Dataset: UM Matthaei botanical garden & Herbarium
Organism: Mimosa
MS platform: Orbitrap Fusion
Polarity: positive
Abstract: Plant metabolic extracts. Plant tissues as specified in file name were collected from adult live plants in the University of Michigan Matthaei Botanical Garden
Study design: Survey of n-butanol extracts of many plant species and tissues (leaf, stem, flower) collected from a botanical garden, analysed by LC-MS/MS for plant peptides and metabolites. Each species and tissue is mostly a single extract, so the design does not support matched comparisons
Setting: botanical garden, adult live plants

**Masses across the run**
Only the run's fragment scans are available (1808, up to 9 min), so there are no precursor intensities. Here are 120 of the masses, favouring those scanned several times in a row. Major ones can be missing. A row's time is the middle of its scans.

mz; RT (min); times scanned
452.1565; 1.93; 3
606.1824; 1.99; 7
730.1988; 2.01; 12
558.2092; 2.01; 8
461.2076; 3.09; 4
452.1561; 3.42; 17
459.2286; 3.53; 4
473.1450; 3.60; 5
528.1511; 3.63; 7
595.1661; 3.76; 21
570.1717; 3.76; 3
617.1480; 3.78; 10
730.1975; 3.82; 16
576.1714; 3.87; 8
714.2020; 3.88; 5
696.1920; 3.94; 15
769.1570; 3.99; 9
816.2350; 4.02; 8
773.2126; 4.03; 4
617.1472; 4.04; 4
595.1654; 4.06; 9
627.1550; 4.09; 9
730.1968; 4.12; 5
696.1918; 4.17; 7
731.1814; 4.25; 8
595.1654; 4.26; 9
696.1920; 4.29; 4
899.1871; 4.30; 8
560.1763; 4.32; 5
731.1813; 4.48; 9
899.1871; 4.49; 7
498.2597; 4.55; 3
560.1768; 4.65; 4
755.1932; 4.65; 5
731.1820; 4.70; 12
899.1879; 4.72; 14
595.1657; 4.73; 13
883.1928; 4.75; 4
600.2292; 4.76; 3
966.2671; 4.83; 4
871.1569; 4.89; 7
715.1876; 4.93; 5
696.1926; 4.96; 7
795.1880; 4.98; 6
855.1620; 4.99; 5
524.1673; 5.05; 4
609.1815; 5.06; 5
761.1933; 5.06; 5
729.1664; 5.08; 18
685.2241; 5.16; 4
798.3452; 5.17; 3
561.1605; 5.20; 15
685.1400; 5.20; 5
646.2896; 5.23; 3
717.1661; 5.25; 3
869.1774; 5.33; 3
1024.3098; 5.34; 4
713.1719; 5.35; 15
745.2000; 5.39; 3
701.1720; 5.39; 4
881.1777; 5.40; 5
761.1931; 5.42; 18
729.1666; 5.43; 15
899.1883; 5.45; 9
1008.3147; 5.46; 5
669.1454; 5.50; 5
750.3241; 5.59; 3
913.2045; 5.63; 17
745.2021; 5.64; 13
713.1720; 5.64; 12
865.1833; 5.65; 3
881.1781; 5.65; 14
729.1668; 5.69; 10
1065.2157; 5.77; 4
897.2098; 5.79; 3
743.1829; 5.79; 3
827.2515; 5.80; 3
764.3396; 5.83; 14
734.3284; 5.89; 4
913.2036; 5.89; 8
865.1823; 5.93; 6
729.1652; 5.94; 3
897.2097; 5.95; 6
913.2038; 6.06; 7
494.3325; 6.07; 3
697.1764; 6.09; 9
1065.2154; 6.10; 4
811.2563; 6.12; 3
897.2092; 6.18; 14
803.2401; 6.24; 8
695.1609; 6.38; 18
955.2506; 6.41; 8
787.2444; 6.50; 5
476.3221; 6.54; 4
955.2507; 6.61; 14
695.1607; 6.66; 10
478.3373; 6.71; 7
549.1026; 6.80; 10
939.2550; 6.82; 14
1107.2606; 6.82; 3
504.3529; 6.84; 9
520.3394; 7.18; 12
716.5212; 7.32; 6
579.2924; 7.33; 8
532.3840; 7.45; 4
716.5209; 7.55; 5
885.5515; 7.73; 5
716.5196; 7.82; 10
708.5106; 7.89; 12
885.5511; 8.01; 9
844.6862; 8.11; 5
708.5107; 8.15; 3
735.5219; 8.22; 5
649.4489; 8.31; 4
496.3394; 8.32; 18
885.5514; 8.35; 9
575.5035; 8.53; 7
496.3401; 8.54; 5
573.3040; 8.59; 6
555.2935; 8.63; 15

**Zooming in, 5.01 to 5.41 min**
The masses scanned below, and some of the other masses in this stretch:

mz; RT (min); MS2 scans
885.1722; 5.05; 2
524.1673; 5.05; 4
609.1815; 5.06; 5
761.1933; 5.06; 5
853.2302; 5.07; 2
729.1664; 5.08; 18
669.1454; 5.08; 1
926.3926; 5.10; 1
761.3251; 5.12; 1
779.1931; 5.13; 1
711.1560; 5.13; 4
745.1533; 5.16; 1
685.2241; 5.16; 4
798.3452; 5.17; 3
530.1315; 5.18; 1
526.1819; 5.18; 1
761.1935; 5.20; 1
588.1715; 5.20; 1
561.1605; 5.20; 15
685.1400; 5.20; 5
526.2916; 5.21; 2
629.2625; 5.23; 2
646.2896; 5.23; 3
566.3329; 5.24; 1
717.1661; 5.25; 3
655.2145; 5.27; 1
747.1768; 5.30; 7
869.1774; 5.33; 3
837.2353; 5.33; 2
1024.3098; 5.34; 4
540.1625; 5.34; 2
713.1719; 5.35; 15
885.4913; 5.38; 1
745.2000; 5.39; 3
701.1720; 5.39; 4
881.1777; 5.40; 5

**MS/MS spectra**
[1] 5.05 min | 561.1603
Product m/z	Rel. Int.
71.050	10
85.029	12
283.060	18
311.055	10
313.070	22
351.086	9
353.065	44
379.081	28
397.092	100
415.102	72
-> Likely cassiaoccidentalin A, CC1OC(c2c(O)cc3oc(-c4ccc(O)cc4)cc(=O)c3c2O)C(OC2OC(C)C(O)C(O)C2O)C(=O)C1O or a close isomer (C27H28O13, [M+H]+).
Ranked candidates for C27H28O13 [M+H]+:
cassiaoccidentalin A, CC1OC(c2c(O)cc3oc(-c4ccc(O)cc4)cc(=O)c3c2O)C(OC2OC(C)C(O)C(O)C2O)C(=O)C1O: 0.16
CC1OC(c2c(O)cc(O)c3c(=O)cc(-c4ccc(O)cc4)oc23)C(OC2OC(C)C(O)C(O)C2O)C(=O)C1O: 0.04
not listed: 0.80
Peak formulas, by exact mass:
415.102 C21H19O9+
397.092 C21H17O8+
379.081 C21H15O7+
353.065 C19H13O7+
351.086 C20H15O6+
313.070 C17H13O6+
311.055 C17H11O6+
283.060 C16H11O5+
85.029 C4H5O2+
71.050 C4H7O+

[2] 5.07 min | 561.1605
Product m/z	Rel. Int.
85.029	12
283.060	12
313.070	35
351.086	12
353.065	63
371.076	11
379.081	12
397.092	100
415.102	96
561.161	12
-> Likely formula C27H28O13 ([M+H]+, ion C27H29O13+).
Peak formulas, by exact mass:
561.161 C27H29O13+ (precursor)
415.102 C21H19O9+
397.092 C21H17O8+
379.081 C21H15O7+
371.076 C19H15O8+
353.065 C19H13O7+
351.086 C20H15O6+
313.070 C17H13O6+
85.029 C4H5O2+

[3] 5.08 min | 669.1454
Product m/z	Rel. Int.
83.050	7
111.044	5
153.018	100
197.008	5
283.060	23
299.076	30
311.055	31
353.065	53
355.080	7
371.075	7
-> Ion formula probably C32H29O16+.
Peak formulas, by exact mass:
353.065 C19H13O7+
311.055 C17H11O6+
299.076 C13H15O8+
283.060 C16H11O5+
197.008 C8H5O6+
111.044 C6H7O2+
83.050 C5H7O+

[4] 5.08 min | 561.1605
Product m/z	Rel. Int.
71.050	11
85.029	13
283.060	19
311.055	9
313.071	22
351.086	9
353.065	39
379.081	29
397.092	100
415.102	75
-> Likely cassiaoccidentalin A, CC1OC(c2c(O)cc3oc(-c4ccc(O)cc4)cc(=O)c3c2O)C(OC2OC(C)C(O)C(O)C2O)C(=O)C1O or a close isomer (C27H28O13, [M+H]+).
Peak formulas, by exact mass:
415.102 C21H19O9+
397.092 C21H17O8+
353.065 C19H13O7+
351.086 C20H15O6+
313.071 C17H13O6+
311.055 C17H11O6+
85.029 C4H5O2+
71.050 C4H7O+

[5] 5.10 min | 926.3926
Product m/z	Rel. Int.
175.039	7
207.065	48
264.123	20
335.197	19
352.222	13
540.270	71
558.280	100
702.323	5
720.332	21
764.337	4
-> Ion formula probably C44H62NO20+. What was isolated is the M+2 isotope of that ion.

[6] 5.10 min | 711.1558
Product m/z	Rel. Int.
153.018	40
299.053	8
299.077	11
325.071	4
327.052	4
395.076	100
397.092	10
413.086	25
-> Ion formula probably C34H31O17+. This ion alone may not settle the call.
Peak formulas, by exact mass:
413.086 C21H17O9+
397.092 C21H17O8+
395.076 C21H15O8+
327.052 C17H11O7+
299.077 C13H15O8+

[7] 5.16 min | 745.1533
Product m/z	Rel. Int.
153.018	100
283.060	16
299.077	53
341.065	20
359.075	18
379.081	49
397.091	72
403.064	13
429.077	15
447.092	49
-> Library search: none. Candidate ion formulas, none certain: C39H30NaO14+ 0.13.

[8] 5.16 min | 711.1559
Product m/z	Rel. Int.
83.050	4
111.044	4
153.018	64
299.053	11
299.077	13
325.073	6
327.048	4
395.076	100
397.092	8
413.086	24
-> Ion formula probably C34H31O17+. This ion alone may not settle the call.
Peak formulas, by exact mass:
413.086 C21H17O9+
397.092 C21H17O8+
395.076 C21H15O8+
325.073 C18H13O6+
299.077 C13H15O8+
111.044 C6H7O2+
83.050 C5H7O+

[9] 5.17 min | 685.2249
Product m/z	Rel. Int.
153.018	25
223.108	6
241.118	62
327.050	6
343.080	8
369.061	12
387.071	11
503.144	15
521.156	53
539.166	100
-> Ion formula probably C33H37N2O14+.
Peak formulas, by exact mass:
521.156 C27H25N2O9+
503.144 C24H25NO11+•
387.071 C19H15O9+
369.061 C19H13O8+
327.050 C17H11O7+
223.108 C11H15N2O3+

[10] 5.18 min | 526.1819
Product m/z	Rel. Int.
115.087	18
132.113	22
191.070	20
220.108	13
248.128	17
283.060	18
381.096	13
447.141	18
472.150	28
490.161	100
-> Ion formula probably C26H28N3O9+.
Peak formulas, by exact mass:
490.161 C26H24N3O7+
472.150 C26H22N3O6+
447.141 C21H23N2O9+
381.096 C16H17N2O9+
191.070 C11H11O3+
132.113 C5H14N3O+
115.087 C5H11N2O+

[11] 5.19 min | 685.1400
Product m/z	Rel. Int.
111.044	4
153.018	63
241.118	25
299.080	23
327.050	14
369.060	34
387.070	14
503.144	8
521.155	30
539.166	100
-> Ion formula probably C32H29O17+. Some main peaks are unassigned, so the spectrum may be mixed.

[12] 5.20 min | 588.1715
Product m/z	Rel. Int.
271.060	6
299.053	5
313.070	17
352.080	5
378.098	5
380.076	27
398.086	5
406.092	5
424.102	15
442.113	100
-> Ion formula probably C28H30NO13+.
Peak formulas, by exact mass:
424.102 C19H20O11+•
406.092 C22H16NO7+
380.076 C20H14NO7+
378.098 C21H16NO6+

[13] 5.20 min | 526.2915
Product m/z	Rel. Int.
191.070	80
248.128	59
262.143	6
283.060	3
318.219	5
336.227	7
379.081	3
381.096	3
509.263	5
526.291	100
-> Likely formula C29H39N3O6 ([M+H]+, ion C29H40N3O6+).
Ranked candidates for C29H39N3O6 [M+H]+:
COc1ccc(C=CC(=O)NCCCCNCCCNC(=O)C=Cc2ccc(OC)c(OC)c2)cc1OC (in silico): 0.21
not listed: 0.79
Peak formulas, by exact mass:
526.291 C29H40N3O6+ (precursor)
318.219 C18H28N3O2+
248.128 C14H18NO3+
191.070 C11H11O3+

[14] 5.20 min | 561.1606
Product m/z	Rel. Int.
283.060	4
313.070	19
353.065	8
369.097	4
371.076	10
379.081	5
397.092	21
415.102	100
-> The ion is C27H29O13+.

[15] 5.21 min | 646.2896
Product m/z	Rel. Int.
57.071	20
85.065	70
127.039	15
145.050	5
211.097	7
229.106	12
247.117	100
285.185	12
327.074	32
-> Ion formula probably C30H48NO12S+. This ion alone may not settle the call.
Peak formulas, by exact mass:
327.074 C11H19O9S+
285.185 C19H25O2+
247.117 C11H19O6+
229.106 C15H17S+
211.097 C11H15O4+
145.050 C6H9O4+
127.039 C6H7O3+
85.065 C5H9O+
57.071 C4H9+

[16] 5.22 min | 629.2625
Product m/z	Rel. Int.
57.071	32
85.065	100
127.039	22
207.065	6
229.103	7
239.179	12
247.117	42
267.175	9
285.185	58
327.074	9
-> Likely formula C30H44O12S ([M+H]+, ion C30H45O12S+).
Peak formulas, by exact mass:
327.074 C11H19O9S+
285.185 C19H25O2+
267.175 C19H23O+
247.117 C11H19O6+
229.103 C18H13+
207.065 C11H11O4+
127.039 C6H7O3+
85.065 C5H9O+
57.071 C4H9+

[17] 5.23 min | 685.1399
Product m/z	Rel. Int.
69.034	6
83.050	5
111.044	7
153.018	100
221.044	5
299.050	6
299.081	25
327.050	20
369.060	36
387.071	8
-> Ion formula probably C32H29O17+.
Peak formulas, by exact mass:
327.050 C17H11O7+
111.044 C6H7O2+
83.050 C5H7O+
69.034 C4H5O+

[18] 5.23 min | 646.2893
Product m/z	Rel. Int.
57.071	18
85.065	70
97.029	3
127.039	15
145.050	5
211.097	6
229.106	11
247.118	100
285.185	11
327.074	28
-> Appears at about the same time as scan 16, and the two masses fit one molecule, C30H44O12S, as [M+H]+ there and [M+NH4]+ here. The ion is then C30H48NO12S+.
Peak formulas, by exact mass:
327.074 C11H19O9S+
285.185 C19H25O2+
247.118 C11H19O6+
229.106 C15H17S+
211.097 C11H15O4+
145.050 C6H9O4+
127.039 C6H7O3+
85.065 C5H9O+
57.071 C4H9+

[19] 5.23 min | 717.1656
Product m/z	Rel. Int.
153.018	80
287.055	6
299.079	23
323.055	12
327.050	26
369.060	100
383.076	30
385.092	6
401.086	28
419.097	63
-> Ion formula probably C33H33O18+.
Peak formulas, by exact mass:
419.097 C20H19O10+
385.092 C20H17O8+
369.060 C19H13O8+
323.055 C18H11O6+
287.055 C15H11O6+

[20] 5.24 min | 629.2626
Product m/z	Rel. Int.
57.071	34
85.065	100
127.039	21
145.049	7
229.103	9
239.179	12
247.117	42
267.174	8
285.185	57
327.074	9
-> Likely formula C30H44O12S ([M+H]+, ion C30H45O12S+). Class: Prenol lipids.
Peak formulas, by exact mass:
285.185 C19H25O2+
267.174 C19H23O+
239.179 C18H23+
145.049 C6H9O4+
127.039 C6H7O3+
85.065 C5H9O+
57.071 C4H9+

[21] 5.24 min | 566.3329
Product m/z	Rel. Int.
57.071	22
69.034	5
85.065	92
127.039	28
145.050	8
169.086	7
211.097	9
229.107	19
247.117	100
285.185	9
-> Likely formula C30H44O9 ([M+NH4]+, ion C30H48NO9+). Class: Prenol lipids.
Peak formulas, by exact mass:
285.185 C19H25O2+
247.117 C11H19O6+
229.107 C11H17O5+
211.097 C11H15O4+
169.086 C9H13O3+
145.050 C6H9O4+
127.039 C6H7O3+
85.065 C5H9O+
69.034 C4H5O+
57.071 C4H9+

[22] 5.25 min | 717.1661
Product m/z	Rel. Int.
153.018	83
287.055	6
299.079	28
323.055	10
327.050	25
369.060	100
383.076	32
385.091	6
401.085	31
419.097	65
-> Ion formula probably C33H33O18+.
Peak formulas, by exact mass:
419.097 C20H19O10+
369.060 C19H13O8+
327.050 C17H11O7+
323.055 C18H11O6+
287.055 C15H11O6+

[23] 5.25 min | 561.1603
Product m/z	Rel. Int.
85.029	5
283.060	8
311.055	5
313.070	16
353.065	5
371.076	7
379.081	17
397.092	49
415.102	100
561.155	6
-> Likely cassiaoccidentalin A, CC1OC(c2c(O)cc3oc(-c4ccc(O)cc4)cc(=O)c3c2O)C(OC2OC(C)C(O)C(O)C2O)C(=O)C1O or a close isomer (C27H28O13, [M+H]+). Class: Flavonoids.
Peak formulas, by exact mass:
415.102 C21H19O9+
397.092 C21H17O8+
379.081 C21H15O7+
371.076 C19H15O8+
353.065 C19H13O7+
283.060 C16H11O5+
85.029 C4H5O2+

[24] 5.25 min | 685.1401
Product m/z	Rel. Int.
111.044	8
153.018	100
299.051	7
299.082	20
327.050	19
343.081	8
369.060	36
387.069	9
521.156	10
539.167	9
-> Ion formula probably C32H29O17+.
Peak formulas, by exact mass:
343.081 C18H15O7+
327.050 C17H11O7+
111.044 C6H7O2+

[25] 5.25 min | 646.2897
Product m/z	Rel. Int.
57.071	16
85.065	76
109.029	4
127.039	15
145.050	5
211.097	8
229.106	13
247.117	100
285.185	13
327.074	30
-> Appears at about the same time as scan 16, and together they fit one molecule, C30H44O12S, as [M+H]+ there and [M+NH4]+ here. That would make the ion C30H48NO12S+.
Peak formulas, by exact mass:
327.074 C11H19O9S+
285.185 C19H25O2+
247.117 C11H19O6+
229.106 C15H17S+
211.097 C11H15O4+
145.050 C6H9O4+
127.039 C6H7O3+
109.029 C6H5O2+
85.065 C5H9O+
57.071 C4H9+

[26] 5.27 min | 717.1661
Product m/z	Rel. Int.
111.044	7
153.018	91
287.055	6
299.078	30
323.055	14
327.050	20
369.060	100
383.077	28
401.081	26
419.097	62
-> Ion formula probably C33H33O18+.
Peak formulas, by exact mass:
383.077 C20H15O8+
369.060 C19H13O8+
327.050 C17H11O7+
323.055 C18H11O6+
299.078 C13H15O8+
287.055 C15H11O6+
111.044 C6H7O2+

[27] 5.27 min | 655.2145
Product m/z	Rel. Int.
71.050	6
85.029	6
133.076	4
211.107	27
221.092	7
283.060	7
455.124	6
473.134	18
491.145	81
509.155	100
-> Ion formula probably C30H37O16+. What was isolated is the M+2 isotope of that ion.

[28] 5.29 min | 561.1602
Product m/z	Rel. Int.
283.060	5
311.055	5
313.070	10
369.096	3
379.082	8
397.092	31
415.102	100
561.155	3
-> Likely formula C27H28O13 ([M+H]+, ion C27H29O13+).
Peak formulas, by exact mass:
415.102 C21H19O9+
397.092 C21H17O8+
379.082 C21H15O7+
313.070 C17H13O6+
283.060 C16H11O5+

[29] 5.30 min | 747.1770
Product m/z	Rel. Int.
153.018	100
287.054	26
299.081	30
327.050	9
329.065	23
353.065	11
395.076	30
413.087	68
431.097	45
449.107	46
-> Likely formula C34H34O19 ([M+H]+, ion C34H35O19+).
Peak formulas, by exact mass:
413.087 C21H17O9+
395.076 C21H15O8+
327.050 C17H11O7+

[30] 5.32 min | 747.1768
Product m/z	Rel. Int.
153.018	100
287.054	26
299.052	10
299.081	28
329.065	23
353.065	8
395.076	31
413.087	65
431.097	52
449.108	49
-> Likely formula C34H34O19 ([M+H]+, ion C34H35O19+). Class: Flavonoids.
Peak formulas, by exact mass:
449.108 C21H21O11+
431.097 C21H19O10+
413.087 C21H17O9+
395.076 C21H15O8+
353.065 C19H13O7+

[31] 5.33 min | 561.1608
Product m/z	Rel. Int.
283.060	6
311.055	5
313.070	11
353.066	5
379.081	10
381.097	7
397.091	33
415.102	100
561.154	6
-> The ion is C27H29O13+.

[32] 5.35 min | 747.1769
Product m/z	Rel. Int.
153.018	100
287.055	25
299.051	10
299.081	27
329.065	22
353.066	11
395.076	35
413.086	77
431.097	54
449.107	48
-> Likely formula C34H34O19 ([M+H]+, ion C34H35O19+).

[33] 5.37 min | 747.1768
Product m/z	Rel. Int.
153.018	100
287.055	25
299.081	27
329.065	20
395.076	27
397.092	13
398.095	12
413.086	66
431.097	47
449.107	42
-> Likely formula C34H34O19 ([M+H]+, ion C34H35O19+). Class: Flavonoids.
Peak formulas, by exact mass:
431.097 C21H19O10+
397.092 C21H17O8+
395.076 C21H15O8+

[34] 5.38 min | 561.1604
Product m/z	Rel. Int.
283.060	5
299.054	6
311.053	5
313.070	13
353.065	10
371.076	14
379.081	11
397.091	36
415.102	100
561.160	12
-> C27H28O13, [M+H]+, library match (level 2). SMILES CC1OC(c2c(O)cc3oc(-c4ccc(O)cc4)cc(=O)c3c2O)C(OC2OC(C)C(O)C(O)C2O)C(O)C1=O A positional isomer or stereoisomer could give the same spectrum.
Peak formulas, by exact mass:
561.160 C27H29O13+ (precursor)
415.102 C21H19O9+
397.091 C21H17O8+
379.081 C21H15O7+
371.076 C19H15O8+
283.060 C16H11O5+

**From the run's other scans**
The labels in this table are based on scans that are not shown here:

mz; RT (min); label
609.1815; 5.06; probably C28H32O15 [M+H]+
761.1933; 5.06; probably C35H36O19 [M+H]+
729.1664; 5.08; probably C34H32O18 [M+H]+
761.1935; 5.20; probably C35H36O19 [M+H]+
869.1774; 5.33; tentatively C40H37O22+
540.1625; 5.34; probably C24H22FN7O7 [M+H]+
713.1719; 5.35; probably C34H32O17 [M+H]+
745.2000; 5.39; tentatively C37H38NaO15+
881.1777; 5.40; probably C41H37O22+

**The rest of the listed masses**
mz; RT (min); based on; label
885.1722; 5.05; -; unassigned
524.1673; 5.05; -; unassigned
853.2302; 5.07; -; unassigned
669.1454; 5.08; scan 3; tentatively C32H29O16+
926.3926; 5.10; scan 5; perhaps an isotope peak of C44H62NO20+
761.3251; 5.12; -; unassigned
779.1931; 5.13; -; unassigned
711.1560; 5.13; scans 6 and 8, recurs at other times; tentatively C34H31O17+ (perhaps background, or a peak's tail)
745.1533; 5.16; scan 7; unassigned
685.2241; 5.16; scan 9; tentatively C33H37N2O14+
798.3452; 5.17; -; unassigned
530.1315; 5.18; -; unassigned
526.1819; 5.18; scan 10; tentatively C26H28N3O9+
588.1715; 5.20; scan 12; tentatively C28H30NO13+
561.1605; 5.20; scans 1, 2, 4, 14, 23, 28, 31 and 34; likely cassiaoccidentalin A or an isomer, C27H28O13 [M+H]+
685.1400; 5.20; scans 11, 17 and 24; tentatively C32H29O17+ (the spectrum may be mixed)
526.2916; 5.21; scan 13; probably C29H39N3O6 [M+H]+
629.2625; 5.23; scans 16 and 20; probably C30H44O12S [M+H]+
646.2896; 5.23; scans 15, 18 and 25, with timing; probably [M+NH4]+ of the molecule that gives 629.2625 (C30H44O12S)
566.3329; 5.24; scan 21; probably C30H44O9 [M+NH4]+
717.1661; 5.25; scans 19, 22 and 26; tentatively C33H33O18+
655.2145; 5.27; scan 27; perhaps an isotope peak of C30H37O16+
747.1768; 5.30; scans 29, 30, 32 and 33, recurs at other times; probably C34H34O19 [M+H]+ (perhaps background, or a peak's tail)
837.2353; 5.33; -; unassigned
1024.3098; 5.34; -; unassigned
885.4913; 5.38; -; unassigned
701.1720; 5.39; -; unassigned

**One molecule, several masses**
- At 5.23 min, 2 masses probably come from one molecule, C30H44O12S: 629.2625 [M+H]+ and 646.2896 [M+NH4]+.